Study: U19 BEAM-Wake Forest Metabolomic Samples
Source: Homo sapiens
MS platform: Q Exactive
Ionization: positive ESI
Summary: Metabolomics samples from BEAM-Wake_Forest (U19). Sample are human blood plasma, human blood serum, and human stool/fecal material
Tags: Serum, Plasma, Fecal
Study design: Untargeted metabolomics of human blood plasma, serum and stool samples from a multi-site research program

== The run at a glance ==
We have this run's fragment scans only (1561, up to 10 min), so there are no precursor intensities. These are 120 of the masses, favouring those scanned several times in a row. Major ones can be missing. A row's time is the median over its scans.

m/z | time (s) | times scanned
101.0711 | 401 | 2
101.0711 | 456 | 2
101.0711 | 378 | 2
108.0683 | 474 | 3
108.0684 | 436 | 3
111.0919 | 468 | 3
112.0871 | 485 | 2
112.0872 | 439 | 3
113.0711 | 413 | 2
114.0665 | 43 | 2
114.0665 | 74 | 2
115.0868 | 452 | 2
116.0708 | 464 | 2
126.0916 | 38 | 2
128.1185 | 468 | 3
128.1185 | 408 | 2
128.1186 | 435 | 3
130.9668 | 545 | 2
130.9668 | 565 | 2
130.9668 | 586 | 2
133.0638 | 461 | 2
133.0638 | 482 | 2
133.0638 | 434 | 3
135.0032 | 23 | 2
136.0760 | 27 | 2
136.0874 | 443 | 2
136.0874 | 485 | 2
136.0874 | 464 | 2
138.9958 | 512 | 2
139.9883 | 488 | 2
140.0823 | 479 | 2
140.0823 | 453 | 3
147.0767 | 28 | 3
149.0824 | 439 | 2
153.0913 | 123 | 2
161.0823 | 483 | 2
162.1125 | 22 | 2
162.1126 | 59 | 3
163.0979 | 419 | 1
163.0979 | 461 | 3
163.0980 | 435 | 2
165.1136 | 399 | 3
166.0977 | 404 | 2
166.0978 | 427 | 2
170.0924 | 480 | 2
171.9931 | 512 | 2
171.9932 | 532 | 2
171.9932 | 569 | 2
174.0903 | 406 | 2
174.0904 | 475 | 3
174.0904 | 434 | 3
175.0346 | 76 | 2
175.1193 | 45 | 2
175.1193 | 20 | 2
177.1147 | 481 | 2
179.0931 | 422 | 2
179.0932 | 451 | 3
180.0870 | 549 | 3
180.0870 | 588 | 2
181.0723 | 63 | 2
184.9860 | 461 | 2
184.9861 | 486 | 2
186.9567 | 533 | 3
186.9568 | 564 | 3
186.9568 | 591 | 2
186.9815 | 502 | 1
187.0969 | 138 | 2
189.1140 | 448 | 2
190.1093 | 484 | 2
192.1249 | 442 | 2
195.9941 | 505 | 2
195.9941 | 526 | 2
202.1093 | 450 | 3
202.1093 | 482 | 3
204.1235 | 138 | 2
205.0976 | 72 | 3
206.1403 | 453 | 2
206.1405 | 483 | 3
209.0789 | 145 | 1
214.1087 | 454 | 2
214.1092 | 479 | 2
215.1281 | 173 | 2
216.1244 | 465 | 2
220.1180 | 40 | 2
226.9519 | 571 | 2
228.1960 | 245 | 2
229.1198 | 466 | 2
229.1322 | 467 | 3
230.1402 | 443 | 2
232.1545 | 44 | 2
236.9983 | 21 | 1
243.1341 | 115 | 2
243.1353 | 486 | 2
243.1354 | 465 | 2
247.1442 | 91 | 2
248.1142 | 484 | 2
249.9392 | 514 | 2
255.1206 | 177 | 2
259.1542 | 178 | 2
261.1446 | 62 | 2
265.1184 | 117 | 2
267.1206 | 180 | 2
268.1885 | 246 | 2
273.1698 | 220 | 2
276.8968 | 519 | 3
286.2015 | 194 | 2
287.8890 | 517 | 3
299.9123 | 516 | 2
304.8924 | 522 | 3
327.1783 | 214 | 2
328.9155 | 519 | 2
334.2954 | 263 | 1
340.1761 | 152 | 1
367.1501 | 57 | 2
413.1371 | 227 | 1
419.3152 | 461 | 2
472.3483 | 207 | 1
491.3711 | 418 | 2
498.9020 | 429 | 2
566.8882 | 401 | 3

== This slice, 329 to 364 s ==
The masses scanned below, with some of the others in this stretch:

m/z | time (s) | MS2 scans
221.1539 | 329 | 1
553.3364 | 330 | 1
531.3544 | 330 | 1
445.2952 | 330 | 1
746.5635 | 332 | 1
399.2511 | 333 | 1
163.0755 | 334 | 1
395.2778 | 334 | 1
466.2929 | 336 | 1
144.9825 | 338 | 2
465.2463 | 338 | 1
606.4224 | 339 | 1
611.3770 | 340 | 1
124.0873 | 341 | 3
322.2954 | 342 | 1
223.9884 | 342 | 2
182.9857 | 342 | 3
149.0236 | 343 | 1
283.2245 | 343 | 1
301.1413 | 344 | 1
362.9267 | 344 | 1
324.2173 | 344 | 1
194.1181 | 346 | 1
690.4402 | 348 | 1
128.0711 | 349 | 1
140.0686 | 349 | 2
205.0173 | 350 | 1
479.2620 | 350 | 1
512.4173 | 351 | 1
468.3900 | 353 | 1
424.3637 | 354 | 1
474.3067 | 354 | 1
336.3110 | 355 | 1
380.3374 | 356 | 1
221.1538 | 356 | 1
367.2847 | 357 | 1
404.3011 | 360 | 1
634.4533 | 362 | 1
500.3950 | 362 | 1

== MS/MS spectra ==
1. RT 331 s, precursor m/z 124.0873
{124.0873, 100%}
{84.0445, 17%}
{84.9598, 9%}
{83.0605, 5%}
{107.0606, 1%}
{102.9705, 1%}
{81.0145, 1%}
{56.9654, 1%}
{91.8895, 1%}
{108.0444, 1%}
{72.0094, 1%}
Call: Ion formula probably C6H10N3+.

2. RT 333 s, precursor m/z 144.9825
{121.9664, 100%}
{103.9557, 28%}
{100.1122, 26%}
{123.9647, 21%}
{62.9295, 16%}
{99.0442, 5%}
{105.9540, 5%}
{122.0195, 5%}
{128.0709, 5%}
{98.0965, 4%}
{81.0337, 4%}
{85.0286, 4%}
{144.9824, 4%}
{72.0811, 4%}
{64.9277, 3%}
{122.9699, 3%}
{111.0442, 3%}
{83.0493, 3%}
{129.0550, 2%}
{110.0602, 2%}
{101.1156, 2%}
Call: Likely inorganic or metal-containing ion. A better scan would help confirm this.

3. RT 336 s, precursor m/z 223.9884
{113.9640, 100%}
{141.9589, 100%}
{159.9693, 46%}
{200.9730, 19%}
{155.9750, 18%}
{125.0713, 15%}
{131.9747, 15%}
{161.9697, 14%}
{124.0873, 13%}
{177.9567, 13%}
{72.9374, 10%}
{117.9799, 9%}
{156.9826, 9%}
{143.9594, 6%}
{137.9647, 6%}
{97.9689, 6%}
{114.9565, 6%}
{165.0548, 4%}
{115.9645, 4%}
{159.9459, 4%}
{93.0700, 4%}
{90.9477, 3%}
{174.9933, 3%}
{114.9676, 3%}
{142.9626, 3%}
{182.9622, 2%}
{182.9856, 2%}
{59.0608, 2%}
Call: Likely inorganic or metal-containing ion.

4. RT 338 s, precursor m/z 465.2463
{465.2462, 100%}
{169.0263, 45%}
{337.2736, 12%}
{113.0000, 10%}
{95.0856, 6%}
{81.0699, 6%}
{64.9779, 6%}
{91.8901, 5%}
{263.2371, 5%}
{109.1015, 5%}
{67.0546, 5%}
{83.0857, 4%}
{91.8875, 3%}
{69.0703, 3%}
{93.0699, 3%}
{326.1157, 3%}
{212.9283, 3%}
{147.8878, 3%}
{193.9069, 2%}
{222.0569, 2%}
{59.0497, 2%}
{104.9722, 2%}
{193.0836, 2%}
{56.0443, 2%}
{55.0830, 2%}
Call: Likely formula C23H38O8 ([M+Na]+, ion C23H38NaO8+). Another ion of the same compound would help confirm this.
Annotated peaks:
- 59.0497 = C3H7O+
- 67.0546 = C5H7+
- 69.0703 = C5H9+
- 81.0699 = C6H9+
- 83.0857 = C6H11+
- 93.0699 = C7H9+
- 95.0856 = C7H11+
- 109.1015 = C8H13+
- 193.0836 = C9H14NaO3+
- 263.2371 = C18H31O+
- 337.2736 = C21H37O3+
- 465.2462 = precursor

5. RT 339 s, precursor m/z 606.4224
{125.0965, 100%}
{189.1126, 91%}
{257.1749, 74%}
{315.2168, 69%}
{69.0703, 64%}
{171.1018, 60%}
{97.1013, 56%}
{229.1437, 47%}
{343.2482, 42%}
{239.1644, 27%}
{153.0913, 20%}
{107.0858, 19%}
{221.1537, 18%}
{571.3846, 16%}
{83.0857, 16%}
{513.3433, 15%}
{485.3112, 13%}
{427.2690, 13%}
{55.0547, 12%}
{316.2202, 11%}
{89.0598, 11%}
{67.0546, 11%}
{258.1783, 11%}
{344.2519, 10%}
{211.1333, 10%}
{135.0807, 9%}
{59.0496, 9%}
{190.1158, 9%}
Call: Likely formula C31H56O10 ([M+NH4]+, ion C31H60NO10+).
Annotated peaks:
- 55.0547 = C4H7+
- 59.0496 = C3H7O+
- 67.0546 = C5H7+
- 69.0703 = C5H9+
- 83.0857 = C6H11+
- 89.0598 = C4H9O2+
- 97.1013 = C7H13+
- 107.0858 = C8H11+
- 125.0965 = C8H13O+
- 135.0807 = C9H11O+
- 153.0913 = C9H13O2+
- 171.1018 = C9H15O3+
- 189.1126 = C9H17O4+
- 211.1333 = C12H19O3+
- 221.1537 = C14H21O2+
- 229.1437 = C12H21O4+
- 239.1644 = C14H23O3+
- 257.1749 = C14H25O4+
- 315.2168 = C17H31O5+
- 343.2482 = C19H35O5+
- 513.3433 = C28H49O8+
- 571.3846 = C31H55O9+

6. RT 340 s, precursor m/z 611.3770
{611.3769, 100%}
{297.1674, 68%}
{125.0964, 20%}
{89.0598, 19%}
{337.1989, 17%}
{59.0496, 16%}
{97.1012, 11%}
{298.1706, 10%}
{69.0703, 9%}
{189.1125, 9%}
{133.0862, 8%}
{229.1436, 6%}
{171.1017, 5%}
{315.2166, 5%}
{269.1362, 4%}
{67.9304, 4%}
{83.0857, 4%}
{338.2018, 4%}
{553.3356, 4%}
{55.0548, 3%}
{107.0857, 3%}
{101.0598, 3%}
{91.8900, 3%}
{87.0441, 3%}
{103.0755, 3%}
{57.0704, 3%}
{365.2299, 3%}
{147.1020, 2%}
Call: Elutes with scan 5, and together they fit one molecule, C31H56O10, as [M+NH4]+ there and [M+Na]+ here. The ion is then C31H56NaO10+.
Annotated peaks:
- 55.0548 = C4H7+
- 59.0496 = C3H7O+
- 69.0703 = C5H9+
- 83.0857 = C6H11+
- 87.0441 = C4H7O2+
- 89.0598 = C4H9O2+
- 97.1012 = C7H13+
- 101.0598 = C5H9O2+
- 103.0755 = C5H11O2+
- 107.0857 = C8H11+
- 125.0964 = C8H13O+
- 133.0862 = C6H13O3+
- 171.1017 = C9H15O3+
- 189.1125 = C9H17O4+
- 229.1436 = C12H21O4+
- 269.1362 = C12H22NaO5+
- 297.1674 = C14H26NaO5+
- 315.2166 = C17H31O5+
- 337.1989 = C17H30NaO5+
- 553.3356 = C28H50NaO9+
- 611.3769 = precursor

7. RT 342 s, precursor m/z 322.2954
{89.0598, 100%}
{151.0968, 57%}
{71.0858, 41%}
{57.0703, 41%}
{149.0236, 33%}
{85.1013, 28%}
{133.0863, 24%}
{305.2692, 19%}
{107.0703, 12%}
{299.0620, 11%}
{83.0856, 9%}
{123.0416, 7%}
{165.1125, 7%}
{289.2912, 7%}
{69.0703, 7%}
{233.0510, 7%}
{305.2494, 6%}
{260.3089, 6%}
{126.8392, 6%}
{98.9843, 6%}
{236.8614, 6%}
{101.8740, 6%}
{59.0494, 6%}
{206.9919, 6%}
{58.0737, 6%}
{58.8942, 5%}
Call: [M+NH4]+ of C17H36O4; a weak lead is 2-[2-(2-undecoxyethoxy)ethoxy]ethanol, CCCCCCCCCCCOCCOCCOCCO or something close to it. Class: Organooxygen compounds.
Annotated peaks:
- 57.0703 = C4H9+
- 59.0494 = C3H7O+
- 69.0703 = C5H9+
- 71.0858 = C5H11+
- 83.0856 = C6H11+
- 85.1013 = C6H13+
- 107.0703 = C4H11O3+
- 151.0968 = C6H15O4+
- 165.1125 = C7H17O4+
- 305.2692 = C17H37O4+

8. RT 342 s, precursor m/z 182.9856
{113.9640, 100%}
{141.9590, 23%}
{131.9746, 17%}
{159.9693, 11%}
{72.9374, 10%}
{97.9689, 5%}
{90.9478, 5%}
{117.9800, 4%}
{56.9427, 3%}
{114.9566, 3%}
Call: Likely inorganic or metal-containing ion.

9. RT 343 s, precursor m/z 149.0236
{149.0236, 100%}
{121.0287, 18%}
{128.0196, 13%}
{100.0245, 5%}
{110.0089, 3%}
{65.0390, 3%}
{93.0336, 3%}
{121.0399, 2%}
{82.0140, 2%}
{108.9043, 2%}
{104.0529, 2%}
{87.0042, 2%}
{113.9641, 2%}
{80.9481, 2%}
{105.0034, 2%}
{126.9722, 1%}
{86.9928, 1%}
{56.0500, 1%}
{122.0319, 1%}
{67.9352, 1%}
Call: Composition C8H5O3+; not identified further. May be an in-source fragment.

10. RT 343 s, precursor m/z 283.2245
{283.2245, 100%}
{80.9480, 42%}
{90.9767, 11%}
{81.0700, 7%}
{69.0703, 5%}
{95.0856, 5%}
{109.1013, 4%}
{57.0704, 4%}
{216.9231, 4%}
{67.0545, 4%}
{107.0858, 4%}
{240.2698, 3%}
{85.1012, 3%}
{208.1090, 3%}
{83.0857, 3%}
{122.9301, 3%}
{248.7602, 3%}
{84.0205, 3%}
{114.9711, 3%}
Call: Composition C15H32NaO3+; not identified further. Another ion of the same compound would help confirm this.

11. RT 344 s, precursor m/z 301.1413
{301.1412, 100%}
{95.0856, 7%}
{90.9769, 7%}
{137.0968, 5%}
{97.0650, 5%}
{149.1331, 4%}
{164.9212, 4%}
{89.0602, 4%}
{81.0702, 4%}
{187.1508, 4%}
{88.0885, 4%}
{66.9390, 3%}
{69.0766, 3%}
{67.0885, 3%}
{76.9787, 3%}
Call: Ion formula probably C16H22NaO4+. A better scan would help confirm this.
Annotated peaks:
- 81.0702 = C6H9+
- 95.0856 = C7H11+
- 97.0650 = C6H9O+
- 137.0968 = C9H13O+
- 149.1331 = C11H17+
- 301.1412 = precursor

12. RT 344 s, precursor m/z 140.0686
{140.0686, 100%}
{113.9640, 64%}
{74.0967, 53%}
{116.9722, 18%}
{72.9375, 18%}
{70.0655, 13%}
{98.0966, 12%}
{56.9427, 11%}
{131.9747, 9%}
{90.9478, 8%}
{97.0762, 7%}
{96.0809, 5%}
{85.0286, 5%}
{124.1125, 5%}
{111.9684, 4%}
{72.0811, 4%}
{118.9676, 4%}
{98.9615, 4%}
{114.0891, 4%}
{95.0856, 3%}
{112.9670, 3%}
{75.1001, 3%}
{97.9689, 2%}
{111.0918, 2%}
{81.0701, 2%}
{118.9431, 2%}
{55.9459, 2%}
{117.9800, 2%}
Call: Low-mass fragments fit 72.0811 C4H10N+, 70.0655 C4H8N+.

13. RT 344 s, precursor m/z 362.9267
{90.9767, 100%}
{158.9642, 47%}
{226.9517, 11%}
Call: Likely salt cluster ion.

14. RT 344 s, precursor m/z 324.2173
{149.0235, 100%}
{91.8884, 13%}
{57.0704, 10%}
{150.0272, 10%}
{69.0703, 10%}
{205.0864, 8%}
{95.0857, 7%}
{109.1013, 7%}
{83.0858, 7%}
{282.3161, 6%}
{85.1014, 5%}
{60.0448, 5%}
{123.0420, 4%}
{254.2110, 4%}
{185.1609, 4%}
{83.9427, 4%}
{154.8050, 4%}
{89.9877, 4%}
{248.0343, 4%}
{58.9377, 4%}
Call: Likely formula C18H26O4 ([M+NH4]+, ion C18H30NO4+). Class: Benzene and substituted derivatives.
Annotated peaks:
- 57.0704 = C4H9+
- 69.0703 = C5H9+
- 83.0858 = C6H11+
- 85.1014 = C6H13+
- 95.0857 = C7H11+
- 109.1013 = C8H13+
- 149.0235 = C8H5O3+
- 254.2110 = C15H28NO2+

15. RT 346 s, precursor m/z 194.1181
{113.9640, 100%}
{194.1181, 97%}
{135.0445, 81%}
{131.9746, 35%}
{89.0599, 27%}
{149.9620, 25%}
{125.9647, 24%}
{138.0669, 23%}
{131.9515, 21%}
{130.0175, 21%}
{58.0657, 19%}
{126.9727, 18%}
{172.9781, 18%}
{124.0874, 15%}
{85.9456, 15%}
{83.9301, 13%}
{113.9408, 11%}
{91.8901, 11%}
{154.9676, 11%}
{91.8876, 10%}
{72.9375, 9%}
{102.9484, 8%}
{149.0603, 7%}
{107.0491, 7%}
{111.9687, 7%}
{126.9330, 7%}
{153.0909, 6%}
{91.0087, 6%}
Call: Ion formula probably C11H16NO2+. A better scan would help confirm this. Some main peaks are unassigned, so the spectrum may be mixed.

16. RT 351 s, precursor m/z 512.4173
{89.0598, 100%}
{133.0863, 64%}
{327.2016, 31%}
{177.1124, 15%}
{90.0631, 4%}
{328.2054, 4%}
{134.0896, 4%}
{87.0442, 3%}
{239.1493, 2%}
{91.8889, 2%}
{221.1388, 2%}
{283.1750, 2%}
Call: Likely formula C26H54O8 ([M+NH4]+, ion C26H58NO8+).
Annotated peaks:
- 89.0598 = C4H9O2+
- 133.0863 = C6H13O3+
- 177.1124 = C8H17O4+
- 327.2016 = C14H31O8+

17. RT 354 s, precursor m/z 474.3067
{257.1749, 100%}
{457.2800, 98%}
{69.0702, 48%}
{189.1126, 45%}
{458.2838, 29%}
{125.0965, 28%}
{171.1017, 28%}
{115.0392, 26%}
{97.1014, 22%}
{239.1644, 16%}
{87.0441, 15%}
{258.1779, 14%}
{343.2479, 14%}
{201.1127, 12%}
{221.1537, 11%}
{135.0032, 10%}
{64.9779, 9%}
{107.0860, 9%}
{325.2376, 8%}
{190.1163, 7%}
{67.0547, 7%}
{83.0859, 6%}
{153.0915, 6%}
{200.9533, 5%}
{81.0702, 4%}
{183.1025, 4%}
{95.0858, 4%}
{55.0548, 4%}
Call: Likely formula C24H40O8 ([M+NH4]+, ion C24H44NO8+).
Annotated peaks:
- 67.0547 = C5H7+
- 69.0702 = C5H9+
- 81.0702 = C6H9+
- 83.0859 = C6H11+
- 87.0441 = C4H7O2+
- 95.0858 = C7H11+
- 97.1014 = C7H13+
- 107.0860 = C8H11+
- 115.0392 = C5H7O3+
- 125.0965 = C8H13O+
- 153.0915 = C9H13O2+
- 171.1017 = C9H15O3+
- 183.1025 = C10H15O3+
- 189.1126 = C9H17O4+
- 201.1127 = C10H17O4+
- 221.1537 = C14H21O2+
- 239.1644 = C14H23O3+
- 257.1749 = C14H25O4+
- 325.2376 = C19H33O4+
- 343.2479 = C19H35O5+
- 457.2800 = C24H41O8+

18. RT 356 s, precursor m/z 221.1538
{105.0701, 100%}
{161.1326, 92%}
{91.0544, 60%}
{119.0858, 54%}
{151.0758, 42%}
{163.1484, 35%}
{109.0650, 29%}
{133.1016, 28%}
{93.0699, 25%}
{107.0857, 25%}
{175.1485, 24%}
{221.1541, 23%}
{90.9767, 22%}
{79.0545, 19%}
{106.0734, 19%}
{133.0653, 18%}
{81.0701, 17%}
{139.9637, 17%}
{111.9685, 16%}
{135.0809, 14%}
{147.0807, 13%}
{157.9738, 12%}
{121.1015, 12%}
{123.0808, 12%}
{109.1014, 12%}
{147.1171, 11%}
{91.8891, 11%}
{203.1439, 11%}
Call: Composition C14H21O2+; not identified further.
Annotated peaks:
- 79.0545 = C6H7+
- 81.0701 = C6H9+
- 91.0544 = C7H7+
- 93.0699 = C7H9+
- 105.0701 = C8H9+
- 107.0857 = C8H11+
- 109.0650 = C7H9O+
- 109.1014 = C8H13+
- 119.0858 = C9H11+
- 121.1015 = C9H13+
- 123.0808 = C8H11O+
- 133.0653 = C9H9O+
- 133.1016 = C10H13+
- 135.0809 = C9H11O+
- 147.0807 = C10H11O+
- 147.1171 = C11H15+
- 151.0758 = C9H11O2+
- 161.1326 = C12H17+
- 163.1484 = C12H19+
- 175.1485 = C13H19+
- 203.1439 = C14H19O+
- 221.1541 = precursor

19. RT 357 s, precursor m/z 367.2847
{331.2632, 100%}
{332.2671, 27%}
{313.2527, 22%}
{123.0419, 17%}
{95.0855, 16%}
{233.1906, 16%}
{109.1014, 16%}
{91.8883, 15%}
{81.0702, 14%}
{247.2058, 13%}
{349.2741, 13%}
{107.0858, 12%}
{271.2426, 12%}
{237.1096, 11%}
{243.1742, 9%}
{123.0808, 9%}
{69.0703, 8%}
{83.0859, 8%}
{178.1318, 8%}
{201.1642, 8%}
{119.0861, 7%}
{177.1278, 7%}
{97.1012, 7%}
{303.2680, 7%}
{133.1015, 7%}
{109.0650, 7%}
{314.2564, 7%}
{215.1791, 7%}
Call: Composition C22H39O4+; not identified further.
Annotated peaks:
- 69.0703 = C5H9+
- 81.0702 = C6H9+
- 83.0859 = C6H11+
- 95.0855 = C7H11+
- 97.1012 = C7H13+
- 107.0858 = C8H11+
- 109.0650 = C7H9O+
- 109.1014 = C8H13+
- 119.0861 = C9H11+
- 123.0808 = C8H11O+
- 133.1015 = C10H13+
- 177.1278 = C12H17O+
- 201.1642 = C15H21+
- 233.1906 = C16H25O+
- 247.2058 = C17H27O+
- 271.2426 = C20H31+
- 303.2680 = C21H35O+
- 313.2527 = C22H33O+
- 331.2632 = C22H35O2+
- 349.2741 = C22H37O3+

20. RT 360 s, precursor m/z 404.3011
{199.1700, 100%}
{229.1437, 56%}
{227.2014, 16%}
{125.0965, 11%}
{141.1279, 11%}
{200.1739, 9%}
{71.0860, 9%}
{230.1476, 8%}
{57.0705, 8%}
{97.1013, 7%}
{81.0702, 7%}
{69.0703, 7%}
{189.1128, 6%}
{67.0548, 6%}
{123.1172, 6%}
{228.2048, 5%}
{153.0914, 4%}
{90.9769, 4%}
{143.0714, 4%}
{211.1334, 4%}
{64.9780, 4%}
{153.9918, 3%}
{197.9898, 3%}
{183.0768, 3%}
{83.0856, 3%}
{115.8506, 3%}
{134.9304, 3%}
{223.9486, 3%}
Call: Likely formula C21H38O6 ([M+NH4]+, ion C21H42NO6+). Class: Fatty Acyls.
Annotated peaks:
- 57.0705 = C4H9+
- 67.0548 = C5H7+
- 69.0703 = C5H9+
- 71.0860 = C5H11+
- 81.0702 = C6H9+
- 97.1013 = C7H13+
- 123.1172 = C9H15+
- 125.0965 = C8H13O+
- 141.1279 = C9H17O+
- 189.1128 = C9H17O4+
- 199.1700 = C12H23O2+
- 227.2014 = C14H27O2+
- 229.1437 = C12H21O4+
Chance of each structure for C21H38O6 [M+NH4]+:
- CCCCCCCCC(=O)OCC(C)OC(=O)CCCCCCCC(=O)O (in silico), p=7%
- CCCCCCCCC(=O)OCCCOC(=O)CCCCCCCC(=O)O (in silico), p=5%
- CCCCCCCCC(=O)OC(C)COC(=O)CCCCCCCC(=O)O (in silico), p=3%
- not listed, p=85%

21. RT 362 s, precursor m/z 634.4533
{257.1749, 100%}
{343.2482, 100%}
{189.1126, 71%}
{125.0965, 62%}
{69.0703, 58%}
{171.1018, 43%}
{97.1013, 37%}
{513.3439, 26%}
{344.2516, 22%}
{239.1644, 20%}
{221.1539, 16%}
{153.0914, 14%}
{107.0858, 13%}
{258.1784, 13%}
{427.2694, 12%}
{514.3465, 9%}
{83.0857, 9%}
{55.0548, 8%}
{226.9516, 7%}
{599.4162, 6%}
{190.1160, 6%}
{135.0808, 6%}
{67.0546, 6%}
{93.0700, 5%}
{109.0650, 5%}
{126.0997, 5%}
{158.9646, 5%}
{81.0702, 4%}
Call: Likely formula C33H60O10 ([M+NH4]+, ion C33H64NO10+).
Annotated peaks:
- 55.0548 = C4H7+
- 67.0546 = C5H7+
- 69.0703 = C5H9+
- 81.0702 = C6H9+
- 83.0857 = C6H11+
- 93.0700 = C7H9+
- 97.1013 = C7H13+
- 107.0858 = C8H11+
- 109.0650 = C7H9O+
- 125.0965 = C8H13O+
- 135.0808 = C9H11O+
- 153.0914 = C9H13O2+
- 171.1018 = C9H15O3+
- 189.1126 = C9H17O4+
- 221.1539 = C14H21O2+
- 239.1644 = C14H23O3+
- 257.1749 = C14H25O4+
- 343.2482 = C19H35O5+
- 599.4162 = C33H59O9+

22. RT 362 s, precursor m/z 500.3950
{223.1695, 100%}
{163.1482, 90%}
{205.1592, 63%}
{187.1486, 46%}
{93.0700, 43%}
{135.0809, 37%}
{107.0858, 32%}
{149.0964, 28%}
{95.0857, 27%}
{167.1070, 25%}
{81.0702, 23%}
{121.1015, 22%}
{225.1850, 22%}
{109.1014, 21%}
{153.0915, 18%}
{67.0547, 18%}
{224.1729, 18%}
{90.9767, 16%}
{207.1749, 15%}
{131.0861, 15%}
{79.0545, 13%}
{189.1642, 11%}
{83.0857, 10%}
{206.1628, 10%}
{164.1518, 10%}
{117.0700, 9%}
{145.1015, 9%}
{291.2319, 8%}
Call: Likely formula C28H50O6 ([M+NH4]+, ion C28H54NO6+).
Annotated peaks:
- 67.0547 = C5H7+
- 79.0545 = C6H7+
- 81.0702 = C6H9+
- 83.0857 = C6H11+
- 93.0700 = C7H9+
- 95.0857 = C7H11+
- 107.0858 = C8H11+
- 109.1014 = C8H13+
- 117.0700 = C9H9+
- 121.1015 = C9H13+
- 131.0861 = C10H11+
- 135.0809 = C9H11O+
- 145.1015 = C11H13+
- 149.0964 = C10H13O+
- 153.0915 = C9H13O2+
- 163.1482 = C12H19+
- 167.1070 = C10H15O2+
- 187.1486 = C14H19+
- 189.1642 = C14H21+
- 205.1592 = C14H21O+
- 207.1749 = C14H23O+
- 223.1695 = C14H23O2+
- 225.1850 = C14H25O2+

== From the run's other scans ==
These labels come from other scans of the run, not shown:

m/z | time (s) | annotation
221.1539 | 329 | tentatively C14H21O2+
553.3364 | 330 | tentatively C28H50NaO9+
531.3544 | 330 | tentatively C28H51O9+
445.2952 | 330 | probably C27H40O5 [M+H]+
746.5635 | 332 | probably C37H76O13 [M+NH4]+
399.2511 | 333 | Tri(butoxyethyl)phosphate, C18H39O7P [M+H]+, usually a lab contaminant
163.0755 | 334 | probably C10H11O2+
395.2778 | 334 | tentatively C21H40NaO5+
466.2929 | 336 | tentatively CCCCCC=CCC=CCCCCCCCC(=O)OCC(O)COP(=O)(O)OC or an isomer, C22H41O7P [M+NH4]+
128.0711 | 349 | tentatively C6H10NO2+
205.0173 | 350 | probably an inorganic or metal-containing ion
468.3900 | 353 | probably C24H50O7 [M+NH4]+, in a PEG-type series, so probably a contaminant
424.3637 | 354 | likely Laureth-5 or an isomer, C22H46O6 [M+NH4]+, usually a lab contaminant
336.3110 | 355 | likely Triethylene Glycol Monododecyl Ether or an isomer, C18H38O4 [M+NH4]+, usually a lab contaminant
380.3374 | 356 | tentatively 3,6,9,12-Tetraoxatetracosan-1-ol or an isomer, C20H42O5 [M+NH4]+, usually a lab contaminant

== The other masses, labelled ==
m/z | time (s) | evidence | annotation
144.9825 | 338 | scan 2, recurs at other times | probably an inorganic or metal-containing ion (perhaps background, or a peak's tail)
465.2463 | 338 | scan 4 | probably C23H38O8 [M+Na]+
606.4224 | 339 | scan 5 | probably C31H56O10 [M+NH4]+
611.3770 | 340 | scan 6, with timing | probably [M+Na]+ of the molecule that gives 606.4224 (C31H56O10)
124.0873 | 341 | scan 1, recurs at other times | tentatively C6H10N3+ (perhaps background, or a peak's tail)
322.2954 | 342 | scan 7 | tentatively 2-[2-(2-undecoxyethoxy)ethoxy]ethanol or an isomer, C17H36O4 [M+NH4]+, usually a lab contaminant
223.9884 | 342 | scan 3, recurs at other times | probably an inorganic or metal-containing ion (perhaps background, or a peak's tail)
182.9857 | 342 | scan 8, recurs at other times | probably an inorganic or metal-containing ion (perhaps background, or a peak's tail)
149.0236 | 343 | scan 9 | probably C8H5O3+
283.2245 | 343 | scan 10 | probably C15H32NaO3+
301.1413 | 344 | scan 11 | tentatively C16H22NaO4+
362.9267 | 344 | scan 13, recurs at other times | probably a salt cluster ion (perhaps background, or a peak's tail)
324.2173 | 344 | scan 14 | probably C18H26O4 [M+NH4]+
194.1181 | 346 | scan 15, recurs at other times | tentatively C11H16NO2+ (the spectrum may be mixed) (perhaps background, or a peak's tail)
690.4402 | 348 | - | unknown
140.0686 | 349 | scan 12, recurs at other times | unknown (perhaps background, or a peak's tail)
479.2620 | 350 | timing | probably [M+Na]+ of the molecule that gives 474.3067 (C24H40O8)
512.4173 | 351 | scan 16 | probably C26H54O8 [M+NH4]+, in a PEG-type series, so probably a contaminant
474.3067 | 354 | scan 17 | probably C24H40O8 [M+NH4]+
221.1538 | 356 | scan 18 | C14H21O2+
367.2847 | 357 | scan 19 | C22H39O4+
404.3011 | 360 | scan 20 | probably C21H38O6 [M+NH4]+
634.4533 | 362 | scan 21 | probably C33H60O10 [M+NH4]+
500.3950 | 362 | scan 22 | probably C28H50O6 [M+NH4]+

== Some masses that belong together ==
- At 339 s, 2 masses probably come from one molecule, C31H56O10: 606.4224 [M+NH4]+ and 611.3770 [M+Na]+.
- At 354 s, 2 masses probably come from one molecule, C24H40O8: 474.3067 [M+NH4]+ and 479.2620 [M+Na]+.